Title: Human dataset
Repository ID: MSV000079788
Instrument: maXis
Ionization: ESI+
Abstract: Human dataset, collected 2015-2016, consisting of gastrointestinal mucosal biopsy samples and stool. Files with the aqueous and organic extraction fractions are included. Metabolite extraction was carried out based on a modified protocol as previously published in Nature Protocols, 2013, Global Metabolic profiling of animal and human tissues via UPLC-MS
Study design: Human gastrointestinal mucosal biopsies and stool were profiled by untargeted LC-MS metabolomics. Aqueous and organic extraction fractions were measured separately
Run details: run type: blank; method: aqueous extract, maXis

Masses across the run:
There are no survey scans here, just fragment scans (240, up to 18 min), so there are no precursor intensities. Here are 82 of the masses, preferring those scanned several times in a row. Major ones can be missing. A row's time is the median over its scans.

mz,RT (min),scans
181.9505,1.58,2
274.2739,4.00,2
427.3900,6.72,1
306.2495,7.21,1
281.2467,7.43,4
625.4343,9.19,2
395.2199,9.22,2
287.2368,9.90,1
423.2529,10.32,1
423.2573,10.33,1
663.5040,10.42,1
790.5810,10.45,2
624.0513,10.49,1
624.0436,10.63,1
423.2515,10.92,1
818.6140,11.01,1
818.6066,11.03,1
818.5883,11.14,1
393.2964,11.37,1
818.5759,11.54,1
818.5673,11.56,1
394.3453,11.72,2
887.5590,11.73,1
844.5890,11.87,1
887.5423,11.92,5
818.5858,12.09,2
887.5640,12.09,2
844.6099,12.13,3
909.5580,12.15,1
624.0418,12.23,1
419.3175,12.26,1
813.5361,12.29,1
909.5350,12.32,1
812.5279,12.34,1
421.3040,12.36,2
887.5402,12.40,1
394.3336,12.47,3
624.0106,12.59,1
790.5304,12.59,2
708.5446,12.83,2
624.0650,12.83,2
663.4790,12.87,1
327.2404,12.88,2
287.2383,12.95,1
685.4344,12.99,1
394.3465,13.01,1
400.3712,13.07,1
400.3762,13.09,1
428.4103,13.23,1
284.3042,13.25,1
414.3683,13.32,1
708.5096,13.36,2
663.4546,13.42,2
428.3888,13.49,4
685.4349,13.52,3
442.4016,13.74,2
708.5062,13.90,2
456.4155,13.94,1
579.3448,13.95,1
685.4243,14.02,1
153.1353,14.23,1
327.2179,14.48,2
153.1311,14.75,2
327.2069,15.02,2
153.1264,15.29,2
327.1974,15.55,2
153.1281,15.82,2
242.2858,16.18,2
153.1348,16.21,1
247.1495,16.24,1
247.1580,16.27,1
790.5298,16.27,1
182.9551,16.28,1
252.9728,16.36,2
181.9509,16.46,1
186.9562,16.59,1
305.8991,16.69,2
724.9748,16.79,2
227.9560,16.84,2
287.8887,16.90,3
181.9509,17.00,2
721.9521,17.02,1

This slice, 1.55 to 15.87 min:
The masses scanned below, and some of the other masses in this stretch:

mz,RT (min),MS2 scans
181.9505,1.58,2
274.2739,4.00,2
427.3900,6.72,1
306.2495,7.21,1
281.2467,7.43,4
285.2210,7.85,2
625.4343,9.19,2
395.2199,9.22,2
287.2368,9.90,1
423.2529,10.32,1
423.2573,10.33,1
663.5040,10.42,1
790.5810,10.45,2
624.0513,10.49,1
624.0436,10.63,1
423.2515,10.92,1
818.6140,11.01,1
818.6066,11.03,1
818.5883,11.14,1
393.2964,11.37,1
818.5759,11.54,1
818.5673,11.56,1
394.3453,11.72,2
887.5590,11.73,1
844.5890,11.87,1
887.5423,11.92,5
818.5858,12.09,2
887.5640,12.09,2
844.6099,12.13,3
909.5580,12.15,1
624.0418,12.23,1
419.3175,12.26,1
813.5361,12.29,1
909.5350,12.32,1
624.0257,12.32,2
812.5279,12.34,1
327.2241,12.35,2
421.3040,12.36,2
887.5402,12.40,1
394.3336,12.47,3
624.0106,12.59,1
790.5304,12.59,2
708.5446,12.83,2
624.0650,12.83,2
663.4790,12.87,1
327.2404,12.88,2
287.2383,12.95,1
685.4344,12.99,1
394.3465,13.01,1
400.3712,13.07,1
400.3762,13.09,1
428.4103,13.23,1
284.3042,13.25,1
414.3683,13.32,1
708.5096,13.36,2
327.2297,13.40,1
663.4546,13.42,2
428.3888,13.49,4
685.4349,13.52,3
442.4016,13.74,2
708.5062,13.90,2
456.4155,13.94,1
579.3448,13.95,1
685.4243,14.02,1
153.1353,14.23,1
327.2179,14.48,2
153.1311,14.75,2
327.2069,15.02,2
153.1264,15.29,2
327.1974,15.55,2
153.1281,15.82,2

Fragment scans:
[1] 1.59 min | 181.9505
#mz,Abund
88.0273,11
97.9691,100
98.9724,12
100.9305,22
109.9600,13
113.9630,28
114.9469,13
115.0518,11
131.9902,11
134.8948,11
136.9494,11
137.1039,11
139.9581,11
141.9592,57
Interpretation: Likely inorganic or metal-containing ion. This scan alone may not settle the call.

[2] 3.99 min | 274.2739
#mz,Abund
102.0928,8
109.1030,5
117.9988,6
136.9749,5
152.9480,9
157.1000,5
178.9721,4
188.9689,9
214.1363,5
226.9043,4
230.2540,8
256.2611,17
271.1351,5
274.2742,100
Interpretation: Tentative composition C16H36NO2+.

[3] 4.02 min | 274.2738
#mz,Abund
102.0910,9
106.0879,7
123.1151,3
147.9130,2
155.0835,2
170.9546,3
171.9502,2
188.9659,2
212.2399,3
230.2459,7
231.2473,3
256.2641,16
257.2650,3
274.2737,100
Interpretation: Composition C16H36NO2+; not identified further.
Structure candidates, most likely first:
  0.25 Lauryldiethanolamine, CCCCCCCCCCCCN(CCO)CCO as [M+H]+
  0.12 Palmitic acid, CCCCCCCCCCCCCCCC(=O)O as [M+NH4]+
  0.63 none of these
Assigned peaks:
  102.0910 C5H12NO+
  123.1151 C9H15+
  230.2459 C14H32NO+
  256.2641 C16H34NO+
  274.2737 C16H36NO2+ precursor

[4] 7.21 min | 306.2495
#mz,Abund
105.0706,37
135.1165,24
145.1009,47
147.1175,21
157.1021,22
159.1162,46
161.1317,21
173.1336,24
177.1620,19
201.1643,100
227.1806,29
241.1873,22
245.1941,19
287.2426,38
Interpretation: Not annotated.

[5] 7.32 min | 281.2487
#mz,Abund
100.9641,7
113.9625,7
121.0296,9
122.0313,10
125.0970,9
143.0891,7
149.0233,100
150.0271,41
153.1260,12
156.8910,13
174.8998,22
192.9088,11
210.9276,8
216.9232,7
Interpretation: Tentative composition C18H33O2+. This scan alone may not settle the call. Some main peaks are unassigned, so the spectrum may be mixed.

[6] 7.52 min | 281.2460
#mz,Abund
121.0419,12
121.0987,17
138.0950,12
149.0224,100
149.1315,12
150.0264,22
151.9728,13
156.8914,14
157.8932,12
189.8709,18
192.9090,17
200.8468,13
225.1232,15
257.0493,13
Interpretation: Tentative composition C18H33O2+. This scan alone may not settle the call. Some main peaks are unassigned, so the spectrum may be mixed.

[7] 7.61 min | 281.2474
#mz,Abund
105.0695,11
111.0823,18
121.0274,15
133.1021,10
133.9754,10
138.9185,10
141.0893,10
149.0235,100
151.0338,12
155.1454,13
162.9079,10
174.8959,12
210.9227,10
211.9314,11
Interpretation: Tentative composition C18H33O2+. Some main peaks are unassigned, so the spectrum may be mixed.

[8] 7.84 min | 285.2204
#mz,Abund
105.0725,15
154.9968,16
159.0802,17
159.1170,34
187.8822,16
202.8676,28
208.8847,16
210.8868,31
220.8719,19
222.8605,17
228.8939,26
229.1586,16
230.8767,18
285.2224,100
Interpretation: Tentative composition C20H29O+. Some main peaks are unassigned, so the spectrum may be mixed.

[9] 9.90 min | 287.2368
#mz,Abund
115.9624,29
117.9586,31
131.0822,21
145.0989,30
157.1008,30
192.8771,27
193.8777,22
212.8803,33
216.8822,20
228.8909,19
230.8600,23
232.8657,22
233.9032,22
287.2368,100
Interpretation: Tentative composition C20H31O+. Some main peaks are unassigned, so the spectrum may be mixed.

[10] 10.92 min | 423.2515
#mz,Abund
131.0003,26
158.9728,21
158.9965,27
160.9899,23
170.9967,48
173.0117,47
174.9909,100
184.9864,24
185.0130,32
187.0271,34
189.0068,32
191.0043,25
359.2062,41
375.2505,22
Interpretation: Mass differences fit CH4S to 375.2505.

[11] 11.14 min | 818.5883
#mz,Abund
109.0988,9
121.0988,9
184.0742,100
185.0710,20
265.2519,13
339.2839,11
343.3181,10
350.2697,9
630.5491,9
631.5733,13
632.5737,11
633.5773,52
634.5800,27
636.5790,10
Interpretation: [M+H]+ of PS 38:1, C44H84NO10P (rule-based lipid annotation).
Assigned peaks:
  265.2519 C18H33O+
  343.3181 C21H43O3+
  350.2697 C21H36NO3+
  632.5737 C37H79NO4P+
  633.5773 C41H77O4+

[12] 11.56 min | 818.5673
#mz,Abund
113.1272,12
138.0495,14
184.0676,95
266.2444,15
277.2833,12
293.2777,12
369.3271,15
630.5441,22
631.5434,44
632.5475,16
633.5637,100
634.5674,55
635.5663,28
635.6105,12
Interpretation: Tentative composition C47H81NO8P+.

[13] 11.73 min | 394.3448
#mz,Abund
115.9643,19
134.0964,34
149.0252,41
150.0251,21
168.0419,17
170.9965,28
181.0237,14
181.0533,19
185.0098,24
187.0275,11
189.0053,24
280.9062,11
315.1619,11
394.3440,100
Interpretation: Unassigned.

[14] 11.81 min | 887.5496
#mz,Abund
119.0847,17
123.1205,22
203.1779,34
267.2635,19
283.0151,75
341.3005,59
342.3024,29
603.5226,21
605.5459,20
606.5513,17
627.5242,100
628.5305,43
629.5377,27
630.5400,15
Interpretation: Unknown.

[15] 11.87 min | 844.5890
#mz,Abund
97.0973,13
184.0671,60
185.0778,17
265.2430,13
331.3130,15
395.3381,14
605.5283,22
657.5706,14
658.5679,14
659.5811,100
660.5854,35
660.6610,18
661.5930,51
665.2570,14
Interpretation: Not annotated.

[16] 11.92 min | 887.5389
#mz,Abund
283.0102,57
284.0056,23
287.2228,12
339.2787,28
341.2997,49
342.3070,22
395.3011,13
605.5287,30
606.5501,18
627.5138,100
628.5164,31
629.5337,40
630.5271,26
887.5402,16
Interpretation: No annotation.

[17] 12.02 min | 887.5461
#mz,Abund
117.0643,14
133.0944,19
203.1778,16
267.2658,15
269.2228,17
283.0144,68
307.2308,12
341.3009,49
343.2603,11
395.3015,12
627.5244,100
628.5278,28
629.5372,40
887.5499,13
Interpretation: Unassigned.

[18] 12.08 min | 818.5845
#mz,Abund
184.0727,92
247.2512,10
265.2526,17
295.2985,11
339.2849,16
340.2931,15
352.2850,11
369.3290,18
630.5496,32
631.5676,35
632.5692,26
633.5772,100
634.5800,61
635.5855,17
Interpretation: [M+H]+ of PS 38:1, C44H84NO10P (rule-based lipid annotation).
Assigned peaks:
  265.2526 C18H33O+
  295.2985 C20H39O+
  352.2850 C21H38NO3+
  631.5676 C41H75O4+
  632.5692 C37H79NO4P+
  633.5772 C41H77O4+

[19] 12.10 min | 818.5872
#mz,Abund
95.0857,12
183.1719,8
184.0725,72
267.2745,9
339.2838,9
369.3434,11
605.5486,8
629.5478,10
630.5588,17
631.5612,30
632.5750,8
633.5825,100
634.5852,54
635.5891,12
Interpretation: PS 38:1, C44H84NO10P, [M+H]+; phosphatidylserine by its class-specific fragments.
Assigned peaks:
  95.0857 C7H11+
  605.5486 C39H73O4+
  629.5478 C41H73O4+
  630.5588 C37H77NO4P+
  632.5750 C37H79NO4P+
  633.5825 C41H77O4+
  634.5852 C37H81NO4P+

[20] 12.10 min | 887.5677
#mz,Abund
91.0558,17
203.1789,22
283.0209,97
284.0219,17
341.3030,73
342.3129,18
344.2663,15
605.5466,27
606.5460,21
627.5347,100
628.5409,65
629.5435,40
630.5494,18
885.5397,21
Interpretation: A weak lead: PI 36:1, C45H85O13P, [M+Na]+. This scan alone may not settle the call.
Assigned peaks:
  203.1789 C15H23+
  341.3030 C21H41O3+

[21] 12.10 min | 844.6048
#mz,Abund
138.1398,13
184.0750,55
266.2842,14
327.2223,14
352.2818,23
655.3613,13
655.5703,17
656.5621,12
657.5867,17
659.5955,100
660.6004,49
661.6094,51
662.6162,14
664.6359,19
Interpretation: Lipid: PS 40:2 (C46H86NO10P, [M+H]+). Sum composition; the individual chains are not resolved.
Assigned peaks:
  266.2842 C18H36N+
  352.2818 C21H38NO3+
  656.5621 C42H74NO4+
  659.5955 C43H79O4+
  661.6094 C43H81O4+

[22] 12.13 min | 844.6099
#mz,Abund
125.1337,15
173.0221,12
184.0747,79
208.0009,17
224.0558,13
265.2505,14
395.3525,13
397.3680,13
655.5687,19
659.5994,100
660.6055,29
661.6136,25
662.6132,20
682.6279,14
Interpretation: Tentative composition C46H87NO10P+. Likely class: Glycerophospholipids.
Assigned peaks:
  184.0747 C12H10NO+
  224.0558 C10H10NO5+
  265.2505 C18H33O+
  395.3525 C25H47O3+
  397.3680 C25H49O3+
  655.5687 C43H75O4+
  659.5994 C43H79O4+
  661.6136 C43H81O4+

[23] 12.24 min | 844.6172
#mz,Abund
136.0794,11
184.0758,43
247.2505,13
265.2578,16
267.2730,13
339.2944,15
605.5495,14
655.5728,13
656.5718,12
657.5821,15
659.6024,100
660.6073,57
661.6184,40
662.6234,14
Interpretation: Unknown.

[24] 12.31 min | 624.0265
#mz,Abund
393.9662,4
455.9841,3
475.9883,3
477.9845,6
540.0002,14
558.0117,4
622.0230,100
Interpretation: Likely inorganic or metal-containing ion.

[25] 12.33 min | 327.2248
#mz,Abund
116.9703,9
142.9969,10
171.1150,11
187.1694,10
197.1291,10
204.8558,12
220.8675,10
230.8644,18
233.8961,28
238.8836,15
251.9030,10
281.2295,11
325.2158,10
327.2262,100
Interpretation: No confident match or formula.

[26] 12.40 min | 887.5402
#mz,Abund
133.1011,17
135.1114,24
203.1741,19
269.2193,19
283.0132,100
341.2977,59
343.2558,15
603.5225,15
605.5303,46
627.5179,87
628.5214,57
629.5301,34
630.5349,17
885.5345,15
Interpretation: No annotation.

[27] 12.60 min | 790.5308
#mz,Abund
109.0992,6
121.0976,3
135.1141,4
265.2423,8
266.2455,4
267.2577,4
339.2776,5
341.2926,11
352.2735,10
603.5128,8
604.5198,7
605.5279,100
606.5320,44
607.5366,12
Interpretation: Tentative composition C45H77NO8P+.

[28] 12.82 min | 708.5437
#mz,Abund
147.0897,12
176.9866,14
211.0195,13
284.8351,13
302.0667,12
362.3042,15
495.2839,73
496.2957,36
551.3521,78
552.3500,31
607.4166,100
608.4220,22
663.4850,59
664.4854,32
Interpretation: Mass differences fit C2H7N to 663.4850. Ranked ion formulas (unconfirmed): C41H74NO8+ 0.09.

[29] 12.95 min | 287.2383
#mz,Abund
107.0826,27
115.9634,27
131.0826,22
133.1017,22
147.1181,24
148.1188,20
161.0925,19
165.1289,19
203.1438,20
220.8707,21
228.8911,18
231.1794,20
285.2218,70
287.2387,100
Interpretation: Unassigned.

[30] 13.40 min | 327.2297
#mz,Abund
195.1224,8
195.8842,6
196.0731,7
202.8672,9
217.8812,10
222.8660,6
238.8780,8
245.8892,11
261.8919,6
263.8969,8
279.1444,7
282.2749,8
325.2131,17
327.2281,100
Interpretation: Tentative composition C22H31O2+. This scan alone may not settle the call.

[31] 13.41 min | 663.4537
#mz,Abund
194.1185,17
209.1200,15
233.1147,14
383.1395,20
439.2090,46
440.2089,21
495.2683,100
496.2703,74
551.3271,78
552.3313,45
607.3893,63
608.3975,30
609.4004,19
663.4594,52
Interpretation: Formula C42H63O4P, ion [M+H]+. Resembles Tris(2,4-di-tert-butylphenyl)phosphate (CC(C)(C)c1cc(C(C)(C)C)ccc1OP(=O)(Oc1ccc(C(C)(C)C)cc1C(C)(C)C)Oc1ccc(C(C)(C)C)cc1C(C)(C)C) but not peak for peak; possibly an isomer.
Assigned peaks:
  383.1395 C22H24O4P+
  495.2683 C30H40O4P+
  551.3271 C34H48O4P+
  607.3893 C38H56O4P+
  609.4004 C38H58O4P+
  663.4594 C42H64O4P+ precursor

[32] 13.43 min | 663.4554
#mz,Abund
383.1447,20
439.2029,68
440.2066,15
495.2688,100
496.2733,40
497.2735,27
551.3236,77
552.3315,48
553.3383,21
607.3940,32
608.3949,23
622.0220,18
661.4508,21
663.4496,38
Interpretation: Tentatively Tris(2,4-di-tert-butylphenyl)phosphate, CC(C)(C)c1ccc(OP(=O)(Oc2ccc(C(C)(C)C)cc2C(C)(C)C)Oc2ccc(C(C)(C)C)cc2C(C)(C)C)c(C(C)(C)C)c1 (C42H63O4P, [M+H]+).

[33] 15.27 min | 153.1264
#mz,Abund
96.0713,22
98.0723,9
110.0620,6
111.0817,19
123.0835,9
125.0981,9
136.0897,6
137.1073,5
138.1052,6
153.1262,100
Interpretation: Tentative composition C10H17O+. This scan alone may not settle the call.

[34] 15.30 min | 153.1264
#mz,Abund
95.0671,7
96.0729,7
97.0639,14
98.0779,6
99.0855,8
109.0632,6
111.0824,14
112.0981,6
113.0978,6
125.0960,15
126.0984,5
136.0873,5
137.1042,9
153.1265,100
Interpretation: Tentative composition C10H17O+.

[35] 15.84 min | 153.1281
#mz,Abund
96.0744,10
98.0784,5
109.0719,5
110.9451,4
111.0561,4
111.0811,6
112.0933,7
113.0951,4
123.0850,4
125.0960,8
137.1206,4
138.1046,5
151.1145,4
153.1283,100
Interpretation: Tentative composition C10H17O+. This scan alone may not settle the call.

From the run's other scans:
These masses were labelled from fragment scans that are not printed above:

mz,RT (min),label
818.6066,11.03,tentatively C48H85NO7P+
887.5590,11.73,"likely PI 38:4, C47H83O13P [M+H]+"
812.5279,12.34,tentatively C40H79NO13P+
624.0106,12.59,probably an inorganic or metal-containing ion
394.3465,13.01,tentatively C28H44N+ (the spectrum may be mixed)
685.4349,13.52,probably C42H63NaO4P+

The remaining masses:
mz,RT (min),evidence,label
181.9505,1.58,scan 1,probably an inorganic or metal-containing ion
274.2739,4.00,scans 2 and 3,tentatively C16H36NO2+
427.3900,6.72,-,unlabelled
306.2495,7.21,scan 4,unlabelled
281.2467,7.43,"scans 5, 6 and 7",tentatively C18H33O2+ (the spectrum may be mixed)
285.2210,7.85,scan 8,tentatively C20H29O+ (the spectrum may be mixed)
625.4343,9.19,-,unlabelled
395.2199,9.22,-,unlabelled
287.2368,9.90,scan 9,tentatively C20H31O+ (the spectrum may be mixed)
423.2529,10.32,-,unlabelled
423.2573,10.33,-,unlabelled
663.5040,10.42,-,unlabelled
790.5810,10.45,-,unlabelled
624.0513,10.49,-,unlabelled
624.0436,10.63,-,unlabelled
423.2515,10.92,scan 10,unlabelled
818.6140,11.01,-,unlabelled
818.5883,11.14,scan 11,"PS 38:1, C44H84NO10P [M+H]+"
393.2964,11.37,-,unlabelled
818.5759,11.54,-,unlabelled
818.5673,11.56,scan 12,tentatively C47H81NO8P+
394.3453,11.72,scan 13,unlabelled
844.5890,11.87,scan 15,unlabelled
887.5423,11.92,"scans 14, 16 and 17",unlabelled
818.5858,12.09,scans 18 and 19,"PS 38:1, C44H84NO10P [M+H]+"
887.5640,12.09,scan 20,"tentatively PI 36:1, C45H85O13P [M+Na]+"
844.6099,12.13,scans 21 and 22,"PS 40:2, C46H86NO10P [M+H]+"
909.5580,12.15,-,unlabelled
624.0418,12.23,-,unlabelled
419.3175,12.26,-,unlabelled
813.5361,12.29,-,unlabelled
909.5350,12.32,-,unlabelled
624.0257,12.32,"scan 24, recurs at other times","probably an inorganic or metal-containing ion (perhaps background, or a peak's tail)"
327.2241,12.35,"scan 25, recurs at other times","unlabelled (perhaps background, or a peak's tail)"
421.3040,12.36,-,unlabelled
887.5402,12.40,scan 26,unlabelled
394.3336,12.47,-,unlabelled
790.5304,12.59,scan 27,tentatively C45H77NO8P+
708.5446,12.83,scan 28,unlabelled
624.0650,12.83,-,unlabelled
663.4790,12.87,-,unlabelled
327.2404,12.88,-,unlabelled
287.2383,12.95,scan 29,unlabelled
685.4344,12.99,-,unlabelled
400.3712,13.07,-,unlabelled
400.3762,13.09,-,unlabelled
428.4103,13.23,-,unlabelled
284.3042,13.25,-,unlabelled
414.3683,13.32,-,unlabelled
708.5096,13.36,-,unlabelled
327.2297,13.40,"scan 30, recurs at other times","tentatively C22H31O2+ (perhaps background, or a peak's tail)"
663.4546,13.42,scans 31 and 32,"tentatively Tris(2,4-di-tert-butylphenyl)phosphate or an isomer, C42H63O4P [M+H]+, usually a lab contaminant"
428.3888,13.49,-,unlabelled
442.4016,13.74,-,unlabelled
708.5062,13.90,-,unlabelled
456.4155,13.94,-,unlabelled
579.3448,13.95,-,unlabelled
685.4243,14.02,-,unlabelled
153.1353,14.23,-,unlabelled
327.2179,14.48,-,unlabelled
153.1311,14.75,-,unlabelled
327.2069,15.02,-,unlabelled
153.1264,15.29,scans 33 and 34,tentatively C10H17O+
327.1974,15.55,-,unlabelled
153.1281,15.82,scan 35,tentatively C10H17O+